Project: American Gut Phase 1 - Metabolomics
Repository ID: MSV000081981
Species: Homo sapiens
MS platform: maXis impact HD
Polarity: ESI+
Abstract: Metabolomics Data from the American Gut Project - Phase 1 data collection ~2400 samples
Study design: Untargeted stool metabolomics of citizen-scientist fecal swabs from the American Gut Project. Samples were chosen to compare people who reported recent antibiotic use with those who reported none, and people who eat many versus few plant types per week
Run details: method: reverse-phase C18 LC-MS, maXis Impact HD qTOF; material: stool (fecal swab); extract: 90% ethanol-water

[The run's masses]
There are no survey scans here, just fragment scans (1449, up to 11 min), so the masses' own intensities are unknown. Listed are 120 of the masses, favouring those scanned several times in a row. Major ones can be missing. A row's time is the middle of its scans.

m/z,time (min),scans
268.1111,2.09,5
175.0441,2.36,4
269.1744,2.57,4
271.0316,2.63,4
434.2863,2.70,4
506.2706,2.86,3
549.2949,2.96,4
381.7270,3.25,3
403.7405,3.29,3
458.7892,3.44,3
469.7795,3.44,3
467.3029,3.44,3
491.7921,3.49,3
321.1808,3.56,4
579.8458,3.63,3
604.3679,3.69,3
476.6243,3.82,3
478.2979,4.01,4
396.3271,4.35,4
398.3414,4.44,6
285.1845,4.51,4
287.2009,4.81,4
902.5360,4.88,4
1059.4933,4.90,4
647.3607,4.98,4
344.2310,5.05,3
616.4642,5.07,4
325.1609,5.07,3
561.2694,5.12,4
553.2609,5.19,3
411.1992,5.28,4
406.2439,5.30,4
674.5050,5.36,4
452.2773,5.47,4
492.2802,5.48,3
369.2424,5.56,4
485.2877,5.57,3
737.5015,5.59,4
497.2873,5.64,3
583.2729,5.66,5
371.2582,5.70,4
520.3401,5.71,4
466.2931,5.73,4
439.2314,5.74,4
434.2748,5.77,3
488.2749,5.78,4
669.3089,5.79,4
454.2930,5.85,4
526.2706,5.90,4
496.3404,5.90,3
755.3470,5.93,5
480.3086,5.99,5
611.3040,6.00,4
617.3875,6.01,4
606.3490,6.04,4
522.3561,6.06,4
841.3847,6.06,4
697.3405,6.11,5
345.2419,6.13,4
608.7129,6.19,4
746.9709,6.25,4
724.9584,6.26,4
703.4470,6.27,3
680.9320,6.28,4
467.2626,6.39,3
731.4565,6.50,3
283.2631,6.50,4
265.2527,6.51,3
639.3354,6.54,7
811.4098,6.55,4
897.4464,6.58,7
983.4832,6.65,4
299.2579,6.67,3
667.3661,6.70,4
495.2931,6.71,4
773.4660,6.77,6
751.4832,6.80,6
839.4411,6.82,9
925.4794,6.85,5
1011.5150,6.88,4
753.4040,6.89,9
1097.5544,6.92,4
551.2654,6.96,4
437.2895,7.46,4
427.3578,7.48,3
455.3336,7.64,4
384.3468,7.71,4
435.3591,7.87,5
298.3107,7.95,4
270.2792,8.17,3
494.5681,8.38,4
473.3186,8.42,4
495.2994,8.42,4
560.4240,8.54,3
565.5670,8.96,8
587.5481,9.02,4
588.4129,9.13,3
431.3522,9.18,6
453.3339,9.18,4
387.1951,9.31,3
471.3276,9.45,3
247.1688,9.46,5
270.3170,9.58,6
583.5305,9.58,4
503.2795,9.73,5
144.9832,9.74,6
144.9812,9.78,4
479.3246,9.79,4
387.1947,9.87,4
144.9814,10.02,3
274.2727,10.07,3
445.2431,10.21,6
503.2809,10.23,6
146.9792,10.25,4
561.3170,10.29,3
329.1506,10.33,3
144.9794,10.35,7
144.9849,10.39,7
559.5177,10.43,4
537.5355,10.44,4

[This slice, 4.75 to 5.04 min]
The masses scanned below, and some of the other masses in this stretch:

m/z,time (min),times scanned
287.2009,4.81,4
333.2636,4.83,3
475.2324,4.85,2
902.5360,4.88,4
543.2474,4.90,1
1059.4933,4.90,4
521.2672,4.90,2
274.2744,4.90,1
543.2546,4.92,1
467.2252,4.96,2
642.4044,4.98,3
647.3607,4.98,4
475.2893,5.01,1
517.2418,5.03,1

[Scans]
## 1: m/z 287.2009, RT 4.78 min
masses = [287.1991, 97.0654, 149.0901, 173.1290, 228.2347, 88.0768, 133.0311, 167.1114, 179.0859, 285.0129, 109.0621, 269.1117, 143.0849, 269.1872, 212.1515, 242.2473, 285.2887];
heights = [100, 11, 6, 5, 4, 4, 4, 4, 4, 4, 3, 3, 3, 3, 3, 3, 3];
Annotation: [M+H]+ of C19H26O2; a weak lead is 4-Androstene-3,17-dione, CC12CCC3C(CCC4=CC(=O)CCC43C)C1CCC2=O or something close to it.

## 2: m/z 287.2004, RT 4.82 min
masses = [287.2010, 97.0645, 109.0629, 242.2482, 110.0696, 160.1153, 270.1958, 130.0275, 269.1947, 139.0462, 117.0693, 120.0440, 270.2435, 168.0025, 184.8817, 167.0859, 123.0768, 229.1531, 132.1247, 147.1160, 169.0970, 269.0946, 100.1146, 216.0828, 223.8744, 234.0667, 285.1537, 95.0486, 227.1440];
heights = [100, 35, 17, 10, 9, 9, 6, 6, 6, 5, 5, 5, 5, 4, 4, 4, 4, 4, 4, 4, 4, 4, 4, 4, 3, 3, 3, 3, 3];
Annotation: The ion is C19H27O2+.

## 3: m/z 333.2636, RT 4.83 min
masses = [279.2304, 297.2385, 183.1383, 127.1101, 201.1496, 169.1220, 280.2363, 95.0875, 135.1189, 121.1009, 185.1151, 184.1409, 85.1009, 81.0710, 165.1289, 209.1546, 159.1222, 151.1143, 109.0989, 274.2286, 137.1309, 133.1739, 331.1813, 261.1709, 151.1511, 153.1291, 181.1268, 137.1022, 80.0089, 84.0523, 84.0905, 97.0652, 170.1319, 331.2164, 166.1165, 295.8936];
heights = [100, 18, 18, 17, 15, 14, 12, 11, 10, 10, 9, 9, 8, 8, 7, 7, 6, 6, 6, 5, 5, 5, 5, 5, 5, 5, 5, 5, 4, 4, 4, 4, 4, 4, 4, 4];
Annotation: Likely formula C18H36O5 ([M+H]+, ion C18H37O5+). Confidence 0.84. Class: Fatty Acyls.
Possible structures for C18H36O5 [M+H]+ (probability):
  4% Isophloionolic acid, O=C(O)CCCCCCCC(O)C(O)CCCCCCCCO
  4% 9,10,13-trihydroxystearic acid, CCCCCC(O)CCC(O)C(O)CCCCCCCC(=O)O
  3% 9,10,12-trihydroxyoctadecanoic acid, CCCCCCC(O)CC(O)C(O)CCCCCCCC(=O)O
  89% not listed
Peaks:
  m/z 279.2304 C18H31O2+ loss of 3 H2O
  m/z 183.1383 C11H19O2+
  m/z 169.1220 C10H17O2+
  m/z 121.1009 C9H13+
  m/z 97.0652 C6H9O+
  m/z 85.1009 C6H13+

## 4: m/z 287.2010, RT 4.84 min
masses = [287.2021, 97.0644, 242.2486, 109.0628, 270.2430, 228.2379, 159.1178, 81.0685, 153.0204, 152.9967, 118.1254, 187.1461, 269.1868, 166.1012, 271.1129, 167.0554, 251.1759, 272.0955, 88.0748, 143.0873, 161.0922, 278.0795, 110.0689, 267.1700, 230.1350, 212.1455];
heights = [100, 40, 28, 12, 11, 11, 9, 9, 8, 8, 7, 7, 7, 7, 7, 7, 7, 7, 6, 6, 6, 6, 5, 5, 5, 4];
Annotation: [M+H]+ of C19H26O2; a weak lead is 4-Androstene-3,17-dione, CC12CCC3C(CCC4=CC(=O)CCC43C)C1CCC2=O or something close to it.

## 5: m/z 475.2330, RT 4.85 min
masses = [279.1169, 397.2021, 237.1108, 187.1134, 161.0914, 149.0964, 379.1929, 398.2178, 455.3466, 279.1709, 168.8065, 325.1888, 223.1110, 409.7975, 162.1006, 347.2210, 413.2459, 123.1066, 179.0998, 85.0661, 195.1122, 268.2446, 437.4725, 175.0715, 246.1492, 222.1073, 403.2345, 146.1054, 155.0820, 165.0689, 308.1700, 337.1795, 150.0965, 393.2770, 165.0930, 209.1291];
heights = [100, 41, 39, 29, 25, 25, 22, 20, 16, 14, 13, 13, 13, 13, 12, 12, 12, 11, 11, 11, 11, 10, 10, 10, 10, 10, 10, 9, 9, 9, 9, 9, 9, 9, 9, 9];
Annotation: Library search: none. Formula: undetermined. Fragments with one fitting formula: 161.0914 C6H13N2O3+, 149.0964 C10H13O+.

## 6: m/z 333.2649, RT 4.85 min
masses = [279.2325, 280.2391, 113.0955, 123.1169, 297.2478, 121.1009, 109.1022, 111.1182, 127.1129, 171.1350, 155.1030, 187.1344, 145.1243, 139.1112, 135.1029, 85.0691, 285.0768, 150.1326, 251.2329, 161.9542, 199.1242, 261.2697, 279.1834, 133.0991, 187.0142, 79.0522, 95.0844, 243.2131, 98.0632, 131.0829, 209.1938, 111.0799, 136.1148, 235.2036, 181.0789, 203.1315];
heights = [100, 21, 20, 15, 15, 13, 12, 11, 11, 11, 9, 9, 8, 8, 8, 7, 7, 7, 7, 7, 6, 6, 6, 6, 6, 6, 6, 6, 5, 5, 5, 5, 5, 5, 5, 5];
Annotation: Likely formula C18H36O5 ([M+H]+, ion C18H37O5+). A better scan would help confirm this. Confidence 0.78.
Possible structures for C18H36O5 [M+H]+ (probability):
  6% Isophloionolic acid, O=C(O)CCCCCCCC(O)C(O)CCCCCCCCO
  4% 9,10,12-trihydroxyoctadecanoic acid, CCCCCCC(O)CC(O)C(O)CCCCCCCC(=O)O
  3% 9,10,13-trihydroxystearic acid, CCCCCC(O)CCC(O)C(O)CCCCCCCC(=O)O
  87% not listed
Peaks:
  m/z 279.2325 C18H31O2+ loss of 3 H2O
  m/z 139.1112 C9H15O+
  m/z 123.1169 C9H15+
  m/z 121.1009 C9H13+
  m/z 113.0955 C7H13O+
  m/z 111.0799 C7H11O+
  m/z 95.0844 C7H11+

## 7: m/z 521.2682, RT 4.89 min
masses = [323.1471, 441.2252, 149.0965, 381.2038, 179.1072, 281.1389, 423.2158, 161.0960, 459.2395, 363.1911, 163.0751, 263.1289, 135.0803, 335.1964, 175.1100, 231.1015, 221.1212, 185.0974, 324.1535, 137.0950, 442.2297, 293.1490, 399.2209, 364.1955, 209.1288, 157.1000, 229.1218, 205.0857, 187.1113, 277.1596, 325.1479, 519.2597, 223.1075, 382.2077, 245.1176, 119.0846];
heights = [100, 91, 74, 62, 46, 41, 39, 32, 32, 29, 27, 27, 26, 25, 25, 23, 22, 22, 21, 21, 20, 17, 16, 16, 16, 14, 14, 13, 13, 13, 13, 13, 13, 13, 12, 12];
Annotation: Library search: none. Formula: undetermined. Fragments with one fitting formula: 157.1000 C12H13+, 149.0965 C10H13O+, 119.0846 C9H11+.

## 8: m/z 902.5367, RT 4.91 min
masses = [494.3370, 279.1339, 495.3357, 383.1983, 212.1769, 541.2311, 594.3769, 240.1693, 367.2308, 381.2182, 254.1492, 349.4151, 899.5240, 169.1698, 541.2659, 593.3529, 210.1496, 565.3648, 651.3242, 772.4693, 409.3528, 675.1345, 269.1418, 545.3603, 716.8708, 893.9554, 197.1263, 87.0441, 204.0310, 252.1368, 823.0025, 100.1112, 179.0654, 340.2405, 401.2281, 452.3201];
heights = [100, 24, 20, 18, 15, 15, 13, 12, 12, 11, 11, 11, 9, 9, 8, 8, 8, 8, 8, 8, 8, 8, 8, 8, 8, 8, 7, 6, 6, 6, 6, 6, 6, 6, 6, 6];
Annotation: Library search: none. Formula: undetermined. Fragments with one fitting formula: 169.1698 C10H21N2+, 100.1112 C6H14N+, 87.0441 C4H7O2+.

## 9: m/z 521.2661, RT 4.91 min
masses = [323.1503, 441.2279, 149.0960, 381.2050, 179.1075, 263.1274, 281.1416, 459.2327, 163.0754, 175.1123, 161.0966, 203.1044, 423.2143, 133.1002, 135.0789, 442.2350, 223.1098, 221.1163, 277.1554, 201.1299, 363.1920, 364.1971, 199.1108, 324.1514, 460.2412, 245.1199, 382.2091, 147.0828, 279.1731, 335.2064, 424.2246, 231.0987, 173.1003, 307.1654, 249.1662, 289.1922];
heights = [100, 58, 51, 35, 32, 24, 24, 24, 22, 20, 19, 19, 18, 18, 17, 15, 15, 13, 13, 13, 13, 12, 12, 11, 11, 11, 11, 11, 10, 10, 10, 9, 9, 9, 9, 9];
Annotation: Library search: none. Formula: undetermined. Fragments with one fitting formula: 133.1002 C10H13+.

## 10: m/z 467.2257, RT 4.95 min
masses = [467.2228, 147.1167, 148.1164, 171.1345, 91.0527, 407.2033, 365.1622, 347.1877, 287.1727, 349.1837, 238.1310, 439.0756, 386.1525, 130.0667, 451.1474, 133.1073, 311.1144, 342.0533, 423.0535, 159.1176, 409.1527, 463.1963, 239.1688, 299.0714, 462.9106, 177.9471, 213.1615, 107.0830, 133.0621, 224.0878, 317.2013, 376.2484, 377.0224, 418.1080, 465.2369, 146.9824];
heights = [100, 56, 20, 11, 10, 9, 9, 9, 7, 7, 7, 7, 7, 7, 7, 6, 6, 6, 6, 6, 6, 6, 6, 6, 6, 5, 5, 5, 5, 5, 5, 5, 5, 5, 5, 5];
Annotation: Ion formula probably C22H36NaO9+. A better scan would help confirm this.

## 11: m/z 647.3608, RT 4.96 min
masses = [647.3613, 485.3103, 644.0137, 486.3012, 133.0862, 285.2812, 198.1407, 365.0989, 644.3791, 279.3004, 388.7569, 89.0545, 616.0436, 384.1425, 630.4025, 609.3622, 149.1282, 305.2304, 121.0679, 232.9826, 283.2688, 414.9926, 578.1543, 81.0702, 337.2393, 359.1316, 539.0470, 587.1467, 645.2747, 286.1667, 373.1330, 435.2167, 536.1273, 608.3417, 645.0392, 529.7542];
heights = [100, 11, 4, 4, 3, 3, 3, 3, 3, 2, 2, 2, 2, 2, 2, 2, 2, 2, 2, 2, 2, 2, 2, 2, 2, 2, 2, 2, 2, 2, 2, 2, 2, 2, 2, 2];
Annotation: Ion formula probably C30H56NaO13+. Another ion of the same compound would help confirm this.

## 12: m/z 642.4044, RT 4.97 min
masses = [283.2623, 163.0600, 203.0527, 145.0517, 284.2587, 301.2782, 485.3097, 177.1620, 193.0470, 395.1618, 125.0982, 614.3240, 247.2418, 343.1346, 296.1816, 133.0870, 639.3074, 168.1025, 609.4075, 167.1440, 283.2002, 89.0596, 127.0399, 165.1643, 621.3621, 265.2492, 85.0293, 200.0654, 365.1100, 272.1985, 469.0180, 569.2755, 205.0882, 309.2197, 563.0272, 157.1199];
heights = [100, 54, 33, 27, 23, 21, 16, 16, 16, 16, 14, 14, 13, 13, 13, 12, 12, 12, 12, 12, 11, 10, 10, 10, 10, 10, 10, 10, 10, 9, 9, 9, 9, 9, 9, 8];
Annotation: Ion formula probably C30H60NO13+. A better scan would help confirm this. Confidence 0.74.
Peaks:
  m/z 309.2197 C22H29O+
  m/z 284.2587 C17H34NO2+
  m/z 283.2623 C18H35O2+
  m/z 247.2418 C18H31+
  m/z 168.1025 C9H14NO2+
  m/z 165.1643 C12H21+
  m/z 163.0600 C6H11O5+
  m/z 89.0596 C4H9O2+

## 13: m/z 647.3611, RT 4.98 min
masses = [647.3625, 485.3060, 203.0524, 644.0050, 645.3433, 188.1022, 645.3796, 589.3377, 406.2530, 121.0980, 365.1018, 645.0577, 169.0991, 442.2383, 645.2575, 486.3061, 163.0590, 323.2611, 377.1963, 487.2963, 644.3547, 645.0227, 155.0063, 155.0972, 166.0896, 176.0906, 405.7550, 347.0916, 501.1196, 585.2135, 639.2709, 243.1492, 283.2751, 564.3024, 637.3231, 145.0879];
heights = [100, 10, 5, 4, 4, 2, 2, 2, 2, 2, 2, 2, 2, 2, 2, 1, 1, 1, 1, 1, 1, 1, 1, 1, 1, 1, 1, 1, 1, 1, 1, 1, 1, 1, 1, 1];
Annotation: Ion formula probably C30H56NaO13+. Another ion of the same compound would help confirm this.

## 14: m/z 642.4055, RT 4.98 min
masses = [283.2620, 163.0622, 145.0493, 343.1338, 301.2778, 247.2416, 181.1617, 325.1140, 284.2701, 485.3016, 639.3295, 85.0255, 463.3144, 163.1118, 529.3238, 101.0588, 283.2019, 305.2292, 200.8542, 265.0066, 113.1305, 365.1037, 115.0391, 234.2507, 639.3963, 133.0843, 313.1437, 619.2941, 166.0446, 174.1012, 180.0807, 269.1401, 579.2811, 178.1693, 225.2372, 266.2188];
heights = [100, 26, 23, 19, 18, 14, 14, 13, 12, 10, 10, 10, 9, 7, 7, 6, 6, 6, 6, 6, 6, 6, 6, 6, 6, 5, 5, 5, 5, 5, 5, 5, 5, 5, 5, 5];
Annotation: Ion formula probably C30H60NO13+. Confidence 0.75.
Peaks:
  m/z 325.1140 C12H21O10+
  m/z 313.1437 C19H21O4+
  m/z 283.2620 C18H35O2+
  m/z 247.2416 C18H31+
  m/z 180.0807 C13H10N+
  m/z 163.1118 C11H15O+
  m/z 163.0622 C9H9NO2+•
  m/z 145.0493 C6H9O4+
  m/z 115.0391 C5H7O3+
  m/z 101.0588 C5H9O2+

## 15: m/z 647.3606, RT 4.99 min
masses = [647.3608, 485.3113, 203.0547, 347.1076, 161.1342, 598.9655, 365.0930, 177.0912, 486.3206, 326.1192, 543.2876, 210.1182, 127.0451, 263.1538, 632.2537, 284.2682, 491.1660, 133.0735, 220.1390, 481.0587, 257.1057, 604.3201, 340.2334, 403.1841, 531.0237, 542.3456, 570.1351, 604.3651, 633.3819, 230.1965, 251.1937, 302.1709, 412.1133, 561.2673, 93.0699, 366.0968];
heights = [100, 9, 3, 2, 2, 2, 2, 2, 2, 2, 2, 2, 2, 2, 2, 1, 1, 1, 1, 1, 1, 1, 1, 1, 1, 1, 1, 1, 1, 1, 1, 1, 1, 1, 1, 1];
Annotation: Ion formula probably C30H56NaO13+. Another ion of the same compound would help confirm this.

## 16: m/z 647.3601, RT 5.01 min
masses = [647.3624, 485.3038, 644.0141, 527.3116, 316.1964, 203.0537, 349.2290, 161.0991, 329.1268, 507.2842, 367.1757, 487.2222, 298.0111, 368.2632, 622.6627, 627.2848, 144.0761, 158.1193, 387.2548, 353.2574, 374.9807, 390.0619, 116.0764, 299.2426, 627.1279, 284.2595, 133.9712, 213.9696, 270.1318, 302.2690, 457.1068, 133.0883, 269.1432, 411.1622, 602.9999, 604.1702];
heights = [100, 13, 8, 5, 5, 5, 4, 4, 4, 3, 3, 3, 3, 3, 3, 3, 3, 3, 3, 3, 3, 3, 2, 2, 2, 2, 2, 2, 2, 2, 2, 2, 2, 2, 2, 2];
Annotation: Ion formula probably C30H56NaO13+. Another ion of the same compound would help confirm this.

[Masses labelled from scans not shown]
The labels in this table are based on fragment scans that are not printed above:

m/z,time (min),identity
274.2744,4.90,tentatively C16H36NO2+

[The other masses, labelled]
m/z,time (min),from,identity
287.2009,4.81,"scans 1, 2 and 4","tentatively 4-Androstene-3,17-dione or an isomer, C19H26O2 [M+H]+"
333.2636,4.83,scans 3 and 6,probably C18H36O5 [M+H]+
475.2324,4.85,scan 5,unlabelled
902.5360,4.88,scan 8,unlabelled
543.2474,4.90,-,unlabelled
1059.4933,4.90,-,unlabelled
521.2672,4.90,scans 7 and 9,unlabelled
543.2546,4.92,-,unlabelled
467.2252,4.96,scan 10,tentatively C22H36NaO9+
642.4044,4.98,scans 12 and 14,tentatively C30H60NO13+
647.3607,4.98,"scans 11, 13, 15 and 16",tentatively C30H56NaO13+
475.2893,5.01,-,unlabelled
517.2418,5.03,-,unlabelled